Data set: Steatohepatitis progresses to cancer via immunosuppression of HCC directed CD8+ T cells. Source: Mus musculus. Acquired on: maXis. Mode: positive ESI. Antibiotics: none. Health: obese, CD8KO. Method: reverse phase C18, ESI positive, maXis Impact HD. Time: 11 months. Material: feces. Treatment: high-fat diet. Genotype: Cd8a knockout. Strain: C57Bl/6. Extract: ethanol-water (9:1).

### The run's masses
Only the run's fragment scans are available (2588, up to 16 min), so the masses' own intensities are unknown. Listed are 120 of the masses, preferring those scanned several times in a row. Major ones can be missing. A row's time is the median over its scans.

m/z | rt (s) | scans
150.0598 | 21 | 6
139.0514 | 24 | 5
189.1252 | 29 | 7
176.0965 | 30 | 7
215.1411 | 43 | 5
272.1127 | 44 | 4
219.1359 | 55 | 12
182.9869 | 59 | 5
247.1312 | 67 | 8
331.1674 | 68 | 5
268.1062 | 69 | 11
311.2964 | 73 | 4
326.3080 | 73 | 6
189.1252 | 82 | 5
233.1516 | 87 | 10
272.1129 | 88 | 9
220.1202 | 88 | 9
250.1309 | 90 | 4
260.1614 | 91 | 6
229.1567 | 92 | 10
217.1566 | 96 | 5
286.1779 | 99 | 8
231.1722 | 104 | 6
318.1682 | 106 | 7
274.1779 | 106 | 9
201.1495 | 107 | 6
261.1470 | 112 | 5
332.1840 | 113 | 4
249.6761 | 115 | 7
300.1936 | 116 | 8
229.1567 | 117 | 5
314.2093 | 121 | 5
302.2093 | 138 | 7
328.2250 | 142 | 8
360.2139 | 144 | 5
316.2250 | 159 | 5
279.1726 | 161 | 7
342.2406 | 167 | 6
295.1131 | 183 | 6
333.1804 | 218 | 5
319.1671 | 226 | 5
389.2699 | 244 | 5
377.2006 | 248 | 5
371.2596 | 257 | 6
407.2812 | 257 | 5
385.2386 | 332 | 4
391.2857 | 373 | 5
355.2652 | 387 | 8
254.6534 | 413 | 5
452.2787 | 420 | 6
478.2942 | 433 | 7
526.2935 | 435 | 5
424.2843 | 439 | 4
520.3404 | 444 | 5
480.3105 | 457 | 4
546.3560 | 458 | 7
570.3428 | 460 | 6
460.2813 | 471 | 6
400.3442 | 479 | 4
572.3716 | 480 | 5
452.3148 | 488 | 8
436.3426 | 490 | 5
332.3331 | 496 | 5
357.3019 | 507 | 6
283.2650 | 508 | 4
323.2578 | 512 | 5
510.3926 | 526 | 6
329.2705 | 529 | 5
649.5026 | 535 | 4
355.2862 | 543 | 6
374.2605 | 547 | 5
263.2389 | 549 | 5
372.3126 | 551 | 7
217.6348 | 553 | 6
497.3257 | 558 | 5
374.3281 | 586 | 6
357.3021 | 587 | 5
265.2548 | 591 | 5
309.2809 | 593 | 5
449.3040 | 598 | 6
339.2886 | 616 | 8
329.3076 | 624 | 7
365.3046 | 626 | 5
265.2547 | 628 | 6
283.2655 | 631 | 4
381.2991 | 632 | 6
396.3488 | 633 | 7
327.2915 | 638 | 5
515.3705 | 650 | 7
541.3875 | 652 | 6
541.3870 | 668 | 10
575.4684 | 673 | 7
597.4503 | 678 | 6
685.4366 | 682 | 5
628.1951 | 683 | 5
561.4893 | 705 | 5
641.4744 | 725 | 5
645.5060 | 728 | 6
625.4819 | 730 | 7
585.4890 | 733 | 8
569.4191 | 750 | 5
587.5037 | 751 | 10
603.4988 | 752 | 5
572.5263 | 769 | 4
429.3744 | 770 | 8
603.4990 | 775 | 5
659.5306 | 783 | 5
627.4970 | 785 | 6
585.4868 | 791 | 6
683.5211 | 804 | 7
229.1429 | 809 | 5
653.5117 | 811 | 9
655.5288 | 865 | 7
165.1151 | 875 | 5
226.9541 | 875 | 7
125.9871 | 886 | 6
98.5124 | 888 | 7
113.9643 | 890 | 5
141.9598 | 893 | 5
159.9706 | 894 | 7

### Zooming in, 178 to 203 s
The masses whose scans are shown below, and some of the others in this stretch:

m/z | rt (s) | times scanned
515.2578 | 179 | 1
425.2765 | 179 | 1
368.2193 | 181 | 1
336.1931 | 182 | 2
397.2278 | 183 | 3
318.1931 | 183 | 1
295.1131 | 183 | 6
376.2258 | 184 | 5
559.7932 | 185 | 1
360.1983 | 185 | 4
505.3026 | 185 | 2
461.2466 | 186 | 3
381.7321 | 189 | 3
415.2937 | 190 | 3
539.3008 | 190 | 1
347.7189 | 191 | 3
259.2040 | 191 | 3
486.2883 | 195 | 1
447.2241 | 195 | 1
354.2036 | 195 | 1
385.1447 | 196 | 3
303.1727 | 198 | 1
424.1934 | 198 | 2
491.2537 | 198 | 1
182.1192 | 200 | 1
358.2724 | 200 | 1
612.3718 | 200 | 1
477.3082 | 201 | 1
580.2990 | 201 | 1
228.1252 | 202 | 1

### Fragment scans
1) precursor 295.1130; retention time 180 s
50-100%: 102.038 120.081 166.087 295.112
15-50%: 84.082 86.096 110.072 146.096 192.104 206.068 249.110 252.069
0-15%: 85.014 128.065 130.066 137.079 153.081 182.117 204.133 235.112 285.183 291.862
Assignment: Likely formula C14H18N2O3S ([M+H]+, ion C14H19N2O3S+). (p = 0.81). Class: Carboxylic acids and derivatives.
Peak assignments:
- m/z 84.082 C5H10N+
- m/z 86.096 C5H12N+
- m/z 102.038 C4H8NS+
- m/z 120.081 C8H10N+
- m/z 130.066 C9H8N+
- m/z 146.096 C10H12N+
- m/z 166.087 C9H12NO2+
- m/z 182.117 C10H16NO2+
- m/z 252.069 C12H14NO3S+ (loss of C2H5N)
- m/z 295.112 precursor
Ranked candidates for C14H18N2O3S [M+H]+:
- CC1NC(C(=O)NC(Cc2ccccc2)C(=O)O)CS1: 0.47
- none of these: 0.53

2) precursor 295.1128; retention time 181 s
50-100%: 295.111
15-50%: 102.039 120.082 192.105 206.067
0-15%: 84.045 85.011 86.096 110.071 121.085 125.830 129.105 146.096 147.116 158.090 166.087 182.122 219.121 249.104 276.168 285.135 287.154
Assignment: Ion formula probably C14H19N2O3S+. A better scan would help confirm this.

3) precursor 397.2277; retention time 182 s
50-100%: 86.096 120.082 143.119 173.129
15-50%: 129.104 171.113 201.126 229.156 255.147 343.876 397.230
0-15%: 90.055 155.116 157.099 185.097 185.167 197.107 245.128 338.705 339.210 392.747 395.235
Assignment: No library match. No formula scored well. Low-mass fragments fit 120.082 C8H10N+, 90.055 C3H8NO2+, 86.096 C5H12N+. Often a marker: 120.082 (phenylalanine immonium), 86.096 (leucine or isoleucine immonium); isomers are possible.

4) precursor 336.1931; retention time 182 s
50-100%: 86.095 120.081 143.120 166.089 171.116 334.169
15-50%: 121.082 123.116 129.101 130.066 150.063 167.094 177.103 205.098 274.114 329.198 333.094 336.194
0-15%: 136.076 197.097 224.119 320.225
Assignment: Ion formula probably C17H26N3O4+. (p = 0.58).
Peak assignments:
- m/z 86.095 C5H12N+
- m/z 120.081 C8H10N+
- m/z 123.116 C9H15+
- m/z 129.101 C6H13N2O+
- m/z 130.066 C9H8N+
- m/z 136.076 C8H10NO+
- m/z 143.120 C7H15N2O+
- m/z 171.116 C13H15+
- m/z 177.103 C10H13N2O+
- m/z 197.097 C14H13O+
- m/z 205.098 C11H13N2O2+
- m/z 224.119 C14H14N3+
- m/z 336.194 precursor
Ranked candidates for C17H25N3O4 [M+H]+:
- Gly-Leu-Phe, CC(C)CC(NC(=O)CN)C(=O)NC(Cc1ccccc1)C(=O)O: 0.32
- Leu-Gly-Phe, CC(C)CC(N)C(=O)NCC(=O)NC(Cc1ccccc1)C(=O)O: 0.08
- Gly-Ile-Phe, CCC(C)C(NC(=O)CN)C(=O)NC(Cc1ccccc1)C(=O)O: 0.03
- none of these: 0.57

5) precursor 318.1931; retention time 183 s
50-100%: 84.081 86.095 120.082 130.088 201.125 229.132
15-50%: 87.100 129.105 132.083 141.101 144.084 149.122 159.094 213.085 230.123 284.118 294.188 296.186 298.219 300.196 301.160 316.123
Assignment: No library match. No formula scored well. Low-mass fragments fit 86.095 C5H12N+, 84.081 C5H10N+. Often a marker: 86.095 (leucine or isoleucine immonium), 84.081 (lysine or pipecolate immonium); isomers are possible.

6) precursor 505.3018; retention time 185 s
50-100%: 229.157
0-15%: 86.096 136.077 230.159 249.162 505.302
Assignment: [M+H]+ of C26H40N4O6; a weak lead is CCC(C)C(NC(=O)C1CCCN1C(=O)C(NC(=O)C(N)Cc1ccc(O)cc1)C(C)CC)C(=O)O or something close to it. (p = 0.53).
Peak assignments:
- m/z 86.096 C5H12N+
- m/z 136.077 C8H10NO+
- m/z 505.302 precursor
Ranked candidates for C26H40N4O6 [M+H]+:
- CCC(C)C(NC(=O)C1CCCN1C(=O)C(NC(=O)C(N)Cc1ccc(O)cc1)C(C)CC)C(=O)O: 0.38
- CCC(C)C(NC(=O)C1CCCN1C(=O)C(CC(C)C)NC(=O)C(N)Cc1ccc(O)cc1)C(=O)O (in silico): 0.03
- CCC(C)C(NC(=O)C(N)Cc1ccc(O)cc1)C(=O)N1CCCC1C(=O)NC(CC(C)C)C(=O)O (in silico): 0.03
- none of these: 0.56

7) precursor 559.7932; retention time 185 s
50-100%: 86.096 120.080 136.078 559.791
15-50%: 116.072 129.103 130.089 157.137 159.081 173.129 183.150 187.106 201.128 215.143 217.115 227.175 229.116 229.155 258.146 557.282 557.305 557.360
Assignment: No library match. No formula scored well. Low-mass fragments fit 130.089 C6H12NO2+, 116.072 C5H10NO2+, 86.096 C5H12N+. Often a marker: 86.096 (leucine or isoleucine immonium); isomers are possible.

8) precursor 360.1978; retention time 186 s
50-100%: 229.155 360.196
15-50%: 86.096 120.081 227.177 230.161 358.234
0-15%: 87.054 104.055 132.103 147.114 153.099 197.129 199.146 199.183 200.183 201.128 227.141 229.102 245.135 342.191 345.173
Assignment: Ion formula probably C16H30N3O4S+. (p = 0.56).
Peak assignments:
- m/z 86.096 C5H12N+
- m/z 87.054 C3H7N2O+
- m/z 104.055 C4H10NS+
- m/z 120.081 C8H10N+
- m/z 132.103 C6H14NO2+
- m/z 147.114 C6H15N2O2+
- m/z 197.129 C10H17N2O2+
- m/z 199.146 C10H19N2O2+
- m/z 199.183 C11H23N2O+
- m/z 201.128 C14H17O+
- m/z 227.141 C11H19N2O3+
- m/z 227.177 C12H23N2O2+
- m/z 229.102 C10H17N2O2S+
- m/z 229.155 C11H21N2O3+
- m/z 245.135 C11H21N2O2S+
- m/z 360.196 precursor
Ranked candidates for C16H29N3O4S [M+H]+:
- Met-Pro-Ile, CCC(C)C(NC(=O)C1CCCN1C(=O)C(N)CCSC)C(=O)O: 0.39
- Met-Pro-Leu, CSCCC(N)C(=O)N1CCCC1C(=O)NC(CC(C)C)C(=O)O: 0.04
- none of these: 0.57

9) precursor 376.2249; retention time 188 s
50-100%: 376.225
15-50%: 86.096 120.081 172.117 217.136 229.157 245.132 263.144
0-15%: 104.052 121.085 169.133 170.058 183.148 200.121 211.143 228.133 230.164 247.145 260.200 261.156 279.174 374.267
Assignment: Likely formula C20H29N3O4 ([M+H]+, ion C20H30N3O4+). A better scan would help confirm this. (p = 0.74).
Peak assignments:
- m/z 86.096 C5H12N+
- m/z 120.081 C8H10N+
- m/z 169.133 C9H17N2O+
- m/z 170.058 C6H8N3O3+
- m/z 183.148 C10H19N2O+
- m/z 211.143 C11H19N2O2+
- m/z 217.136 C13H17N2O+
- m/z 228.133 C10H18N3O3+
- m/z 229.157 C11H21N2O3+
- m/z 247.145 C14H19N2O2+
- m/z 263.144 C19H19O+
- m/z 376.225 precursor
Ranked candidates for C20H29N3O4 [M+H]+:
- Ile-Phe-Pro, CCC(C)C(N)C(=O)NC(Cc1ccccc1)C(=O)N1CCCC1C(=O)O: 0.10
- Leu-Phe-Pro, CC(C)CC(N)C(=O)NC(Cc1ccccc1)C(=O)N1CCCC1C(=O)O: 0.10
- Phe-Leu-Pro, CC(C)CC(NC(=O)C(N)Cc1ccccc1)C(=O)N1CCCC1C(=O)O: 0.07
- Phe-Ile-Pro, CCC(C)C(NC(=O)C(N)Cc1ccccc1)C(=O)N1CCCC1C(=O)O: 0.06
- Phe-Pro-Ile, CCC(C)C(NC(=O)C1CCCN1C(=O)C(N)Cc1ccccc1)C(=O)O: 0.05
- none of these: 0.62

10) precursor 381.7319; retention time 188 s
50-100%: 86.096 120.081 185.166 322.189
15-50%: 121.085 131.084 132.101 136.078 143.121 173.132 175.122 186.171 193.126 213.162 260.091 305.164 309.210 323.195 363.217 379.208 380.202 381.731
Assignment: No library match. No formula scored well. Low-mass fragments fit 86.096 C5H12N+. Often a marker: 86.096 (leucine or isoleucine immonium); isomers are possible.

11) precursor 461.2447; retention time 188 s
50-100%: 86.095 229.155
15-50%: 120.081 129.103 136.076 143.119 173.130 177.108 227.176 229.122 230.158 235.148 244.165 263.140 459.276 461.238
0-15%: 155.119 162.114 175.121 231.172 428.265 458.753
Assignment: Likely formula C20H36N4O6S ([M+H]+, ion C20H37N4O6S+). A better scan would help confirm this. (p = 0.92).
Peak assignments:
- m/z 86.095 C5H12N+
- m/z 120.081 C8H10N+
- m/z 129.103 C6H13N2O+
- m/z 136.076 C8H10NO+
- m/z 143.119 C7H15N2O+
- m/z 155.119 C8H15N2O+
- m/z 162.114 C7H16NO3+
- m/z 173.130 C8H17N2O2+
- m/z 177.108 C7H17N2OS+
- m/z 227.176 C12H23N2O2+
- m/z 229.122 C15H17O2+
- m/z 229.155 C11H21N2O3+
- m/z 231.172 C11H23N2O3+
- m/z 244.165 C11H22N3O3+
- m/z 263.140 C14H19N2O3+
Ranked candidates for C20H36N4O6S [M+H]+:
- CCC(C)C(NC(=O)C1CCCN1C(=O)C(CCSC)NC(=O)C(N)C(C)O)C(=O)O (in silico): 0.11
- CSCCC(NC(=O)C(N)C(C)O)C(=O)N1CCCC1C(=O)NC(CC(C)C)C(=O)O (in silico): 0.05
- none of these: 0.84

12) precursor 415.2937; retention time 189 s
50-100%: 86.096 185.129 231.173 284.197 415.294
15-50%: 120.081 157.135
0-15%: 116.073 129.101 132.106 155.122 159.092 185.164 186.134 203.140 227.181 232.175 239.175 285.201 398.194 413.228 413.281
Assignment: Likely formula C20H38N4O5 ([M+H]+, ion C20H39N4O5+). (p = 0.97). Class: Polypeptides.
Peak assignments:
- m/z 86.096 C5H12N+
- m/z 116.073 C5H10NO2+
- m/z 120.081 C8H10N+
- m/z 129.101 C6H13N2O+
- m/z 157.135 C8H17N2O+
- m/z 159.092 C10H11N2+
- m/z 185.129 C9H17N2O2+
- m/z 185.164 C10H21N2O+
- m/z 203.140 C9H19N2O3+
- m/z 227.181 C17H23+
- m/z 231.173 C11H23N2O3+
- m/z 239.175 C13H23N2O2+
- m/z 284.197 C14H26N3O3+
- m/z 415.294 precursor

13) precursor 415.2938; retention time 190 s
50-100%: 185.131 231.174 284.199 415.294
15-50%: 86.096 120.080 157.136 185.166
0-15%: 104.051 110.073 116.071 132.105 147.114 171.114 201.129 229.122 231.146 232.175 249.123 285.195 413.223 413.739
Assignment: Likely formula C20H38N4O5 ([M+H]+, ion C20H39N4O5+). (p = 0.96). Class: Polypeptides.
Peak assignments:
- m/z 86.096 C5H12N+
- m/z 104.051 C7H6N+
- m/z 110.073 C5H8N3+
- m/z 116.071 C5H10NO2+
- m/z 120.080 C8H10N+
- m/z 147.114 C6H15N2O2+
- m/z 157.136 C8H17N2O+
- m/z 171.114 C8H15N2O2+
- m/z 185.166 C10H21N2O+
- m/z 201.129 C14H17O+
- m/z 231.146 C9H19N4O3+
- m/z 231.174 C11H23N2O3+
- m/z 249.123 C8H17N4O5+
- m/z 415.294 precursor

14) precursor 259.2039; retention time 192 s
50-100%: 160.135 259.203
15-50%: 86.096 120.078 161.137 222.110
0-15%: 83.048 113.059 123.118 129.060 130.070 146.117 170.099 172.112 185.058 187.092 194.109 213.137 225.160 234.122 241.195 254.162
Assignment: Likely formula C13H26N2O3 ([M+H]+, ion C13H27N2O3+). A better scan would help confirm this. (p = 0.81).
Peak assignments:
- m/z 83.048 C5H7O+
- m/z 86.096 C5H12N+
- m/z 113.059 C6H9O2+
- m/z 123.118 C9H15+
- m/z 146.117 C7H16NO2+
- m/z 160.135 C8H18NO2+ (loss of C5H9NO)
- m/z 225.160 C12H21N2O2+
- m/z 241.195 C13H25N2O2+ (loss of H2O)
- m/z 259.203 precursor

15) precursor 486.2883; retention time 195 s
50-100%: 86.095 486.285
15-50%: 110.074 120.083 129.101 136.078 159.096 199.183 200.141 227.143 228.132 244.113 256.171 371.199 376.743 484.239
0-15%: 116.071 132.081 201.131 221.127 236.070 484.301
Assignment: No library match. No formula scored well. Low-mass fragments fit 116.071 C5H10NO2+, 86.095 C5H12N+. Often a marker: 86.095 (leucine or isoleucine immonium); isomers are possible.

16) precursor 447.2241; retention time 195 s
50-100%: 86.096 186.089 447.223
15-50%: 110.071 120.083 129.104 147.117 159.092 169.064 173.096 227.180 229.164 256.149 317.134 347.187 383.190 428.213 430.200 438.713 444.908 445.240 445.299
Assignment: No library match. Formula candidates: C26H31N4OS+, score 0.22. Losses from the precursor: NH3 to 430.200. Low-mass fragments fit 86.096 C5H12N+. Often a marker: 86.096 (leucine or isoleucine immonium); isomers are possible.

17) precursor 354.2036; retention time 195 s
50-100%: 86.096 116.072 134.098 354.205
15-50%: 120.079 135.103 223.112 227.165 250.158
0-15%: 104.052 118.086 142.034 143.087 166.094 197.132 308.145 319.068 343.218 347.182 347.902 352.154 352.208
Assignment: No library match. Formula candidates: C17H28N3O5+, score 0.14; C22H28NO3+, score 0.13. Low-mass fragments fit 118.086 C5H12NO2+, 116.072 C5H10NO2+, 86.096 C5H12N+. Often a marker: 86.096 (leucine or isoleucine immonium); isomers are possible.

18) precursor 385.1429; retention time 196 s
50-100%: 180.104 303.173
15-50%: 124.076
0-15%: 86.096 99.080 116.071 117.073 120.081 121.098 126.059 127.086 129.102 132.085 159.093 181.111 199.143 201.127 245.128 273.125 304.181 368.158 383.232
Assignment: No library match. No formula scored well. Low-mass fragments fit 116.071 C5H10NO2+, 86.096 C5H12N+.

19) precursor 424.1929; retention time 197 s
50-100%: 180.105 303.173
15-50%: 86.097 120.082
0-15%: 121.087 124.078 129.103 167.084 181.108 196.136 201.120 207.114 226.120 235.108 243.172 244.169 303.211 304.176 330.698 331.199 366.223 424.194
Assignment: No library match. No formula scored well. Low-mass fragments fit 124.078 C7H10NO+, 86.097 C5H12N+. Often a marker: 86.097 (leucine or isoleucine immonium); isomers are possible.

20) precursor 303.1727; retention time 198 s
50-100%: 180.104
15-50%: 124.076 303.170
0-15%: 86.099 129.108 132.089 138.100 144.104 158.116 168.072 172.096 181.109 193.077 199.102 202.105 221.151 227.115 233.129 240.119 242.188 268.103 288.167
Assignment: Likely formula C17H22N2O3 ([M+H]+, ion C17H23N2O3+). A better scan would help confirm this. (p = 0.79).
Peak assignments:
- m/z 86.099 C5H12N+
- m/z 124.076 C7H10NO+
- m/z 144.104 C7H14NO2+
- m/z 172.096 C8H14NO3+
- m/z 180.104 C10H14NO2+
- m/z 233.129 C13H17N2O2+ (loss of C4H6O)
- m/z 303.170 precursor

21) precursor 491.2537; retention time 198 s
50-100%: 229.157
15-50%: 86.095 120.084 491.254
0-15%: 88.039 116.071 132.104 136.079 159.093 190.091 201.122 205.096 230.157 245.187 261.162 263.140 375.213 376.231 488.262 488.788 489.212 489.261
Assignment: Likely formula C24H34N4O7 ([M+H]+, ion C24H35N4O7+). A better scan would help confirm this. (p = 0.82).
Peak assignments:
- m/z 86.095 C5H12N+
- m/z 88.039 C3H6NO2+
- m/z 116.071 C5H10NO2+
- m/z 132.104 C6H14NO2+
- m/z 159.093 C10H11N2+
- m/z 201.122 C9H17N2O3+
- m/z 230.157 C15H20NO+
- m/z 245.187 C12H25N2O3+
- m/z 263.140 C14H19N2O3+
- m/z 375.213 C17H31N2O7+
- m/z 491.254 precursor
Ranked candidates for C24H34N4O7 [M+H]+:
- CCC(C)C(NC(=O)C1CCCN1C(=O)C(Cc1ccccc1)NC(=O)C(N)CC(=O)O)C(=O)O (in silico): 0.10
- CC(C)CC(NC(=O)C1CCCN1C(=O)C(Cc1ccccc1)NC(=O)C(N)CC(=O)O)C(=O)O (in silico): 0.03
- none of these: 0.87

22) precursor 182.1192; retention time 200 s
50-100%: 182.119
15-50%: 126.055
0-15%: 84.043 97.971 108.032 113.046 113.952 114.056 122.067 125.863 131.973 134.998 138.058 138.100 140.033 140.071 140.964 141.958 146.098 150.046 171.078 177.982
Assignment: Composition C10H16NO2+; not identified further. A better scan would help confirm this.

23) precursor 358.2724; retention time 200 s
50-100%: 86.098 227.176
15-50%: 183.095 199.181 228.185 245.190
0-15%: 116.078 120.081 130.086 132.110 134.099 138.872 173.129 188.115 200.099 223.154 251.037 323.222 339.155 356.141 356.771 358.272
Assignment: Ion formula probably C18H36N3O4+. (p = 0.80).
Peak assignments:
- m/z 86.098 C5H12N+
- m/z 120.081 C8H10N+
- m/z 130.086 C6H12NO2+
- m/z 134.099 C9H12N+
- m/z 173.129 C8H17N2O2+
- m/z 199.181 C11H23N2O+
- m/z 227.176 C12H23N2O2+
- m/z 358.272 precursor
Ranked candidates for C18H35N3O4 [M+H]+:
- Ile-Ile-Ile, CCC(C)C(N)C(=O)NC(C(=O)NC(C(=O)O)C(C)CC)C(C)CC: 0.15
- Leu-leu-leu, CC(C)CC(N)C(=O)NC(CC(C)C)C(=O)NC(CC(C)C)C(=O)O: 0.14
- Leu-Leu-Ile, CCC(C)C(NC(=O)C(CC(C)C)NC(=O)C(N)CC(C)C)C(=O)O: 0.04
- Ile-Ile-Leu, CCC(C)C(N)C(=O)NC(C(=O)NC(CC(C)C)C(=O)O)C(C)CC: 0.04
- Leu-Ile-Ile, CCC(C)C(NC(=O)C(NC(=O)C(N)CC(C)C)C(C)CC)C(=O)O: 0.04
- none of these: 0.59

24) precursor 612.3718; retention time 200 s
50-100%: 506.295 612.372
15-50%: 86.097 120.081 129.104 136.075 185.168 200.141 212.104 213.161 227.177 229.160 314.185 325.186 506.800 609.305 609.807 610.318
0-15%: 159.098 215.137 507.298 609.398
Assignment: Likely formula C28H49N7O8 ([M+H]+, ion C28H50N7O8+). A better scan would help confirm this. (p = 0.72).
Peak assignments:
- m/z 86.097 C5H12N+
- m/z 120.081 C8H10N+
- m/z 129.104 C6H13N2O+
- m/z 185.168 C10H21N2O+
- m/z 200.141 C9H18N3O2+
- m/z 212.104 C9H14N3O3+
- m/z 213.161 C11H21N2O2+
- m/z 227.177 C12H23N2O2+
- m/z 229.160 C16H21O+
- m/z 612.372 precursor

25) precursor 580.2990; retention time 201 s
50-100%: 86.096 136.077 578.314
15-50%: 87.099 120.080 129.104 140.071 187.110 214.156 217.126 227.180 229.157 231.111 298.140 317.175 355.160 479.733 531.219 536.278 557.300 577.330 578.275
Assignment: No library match. No formula scored well. Low-mass fragments fit 86.096 C5H12N+. Often a marker: 86.096 (leucine or isoleucine immonium); isomers are possible.

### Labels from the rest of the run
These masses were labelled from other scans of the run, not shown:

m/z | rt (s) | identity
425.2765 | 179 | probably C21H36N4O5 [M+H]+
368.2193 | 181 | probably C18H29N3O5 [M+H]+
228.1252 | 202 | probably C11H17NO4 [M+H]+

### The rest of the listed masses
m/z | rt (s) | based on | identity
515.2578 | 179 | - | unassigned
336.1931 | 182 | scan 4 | tentatively C17H26N3O4+
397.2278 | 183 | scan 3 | unassigned
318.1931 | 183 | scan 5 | unassigned
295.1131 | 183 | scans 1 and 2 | probably C14H18N2O3S [M+H]+
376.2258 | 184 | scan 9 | probably C20H29N3O4 [M+H]+
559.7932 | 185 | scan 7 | unassigned
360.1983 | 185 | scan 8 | tentatively C16H30N3O4S+
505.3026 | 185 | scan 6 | tentatively CCC(C)C(NC(=O)C1CCCN1C(=O)C(NC(=O)C(N)Cc1ccc(O)cc1)C(C)CC)C(=O)O or an isomer, C26H40N4O6 [M+H]+
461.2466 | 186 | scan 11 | probably C20H36N4O6S [M+H]+
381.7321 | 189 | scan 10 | unassigned
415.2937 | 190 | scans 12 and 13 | probably C20H38N4O5 [M+H]+
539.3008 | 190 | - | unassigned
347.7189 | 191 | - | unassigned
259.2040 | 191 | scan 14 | probably C13H26N2O3 [M+H]+
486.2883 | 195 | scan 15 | unassigned
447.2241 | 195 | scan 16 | unassigned
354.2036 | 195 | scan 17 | unassigned
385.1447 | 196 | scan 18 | unassigned
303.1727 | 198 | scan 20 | probably C17H22N2O3 [M+H]+
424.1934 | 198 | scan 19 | unassigned
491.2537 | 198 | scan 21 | probably C24H34N4O7 [M+H]+
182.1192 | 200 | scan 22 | probably C10H16NO2+
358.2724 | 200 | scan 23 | tentatively C18H36N3O4+
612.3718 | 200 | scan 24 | probably C28H49N7O8 [M+H]+
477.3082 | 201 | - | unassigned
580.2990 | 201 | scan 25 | unassigned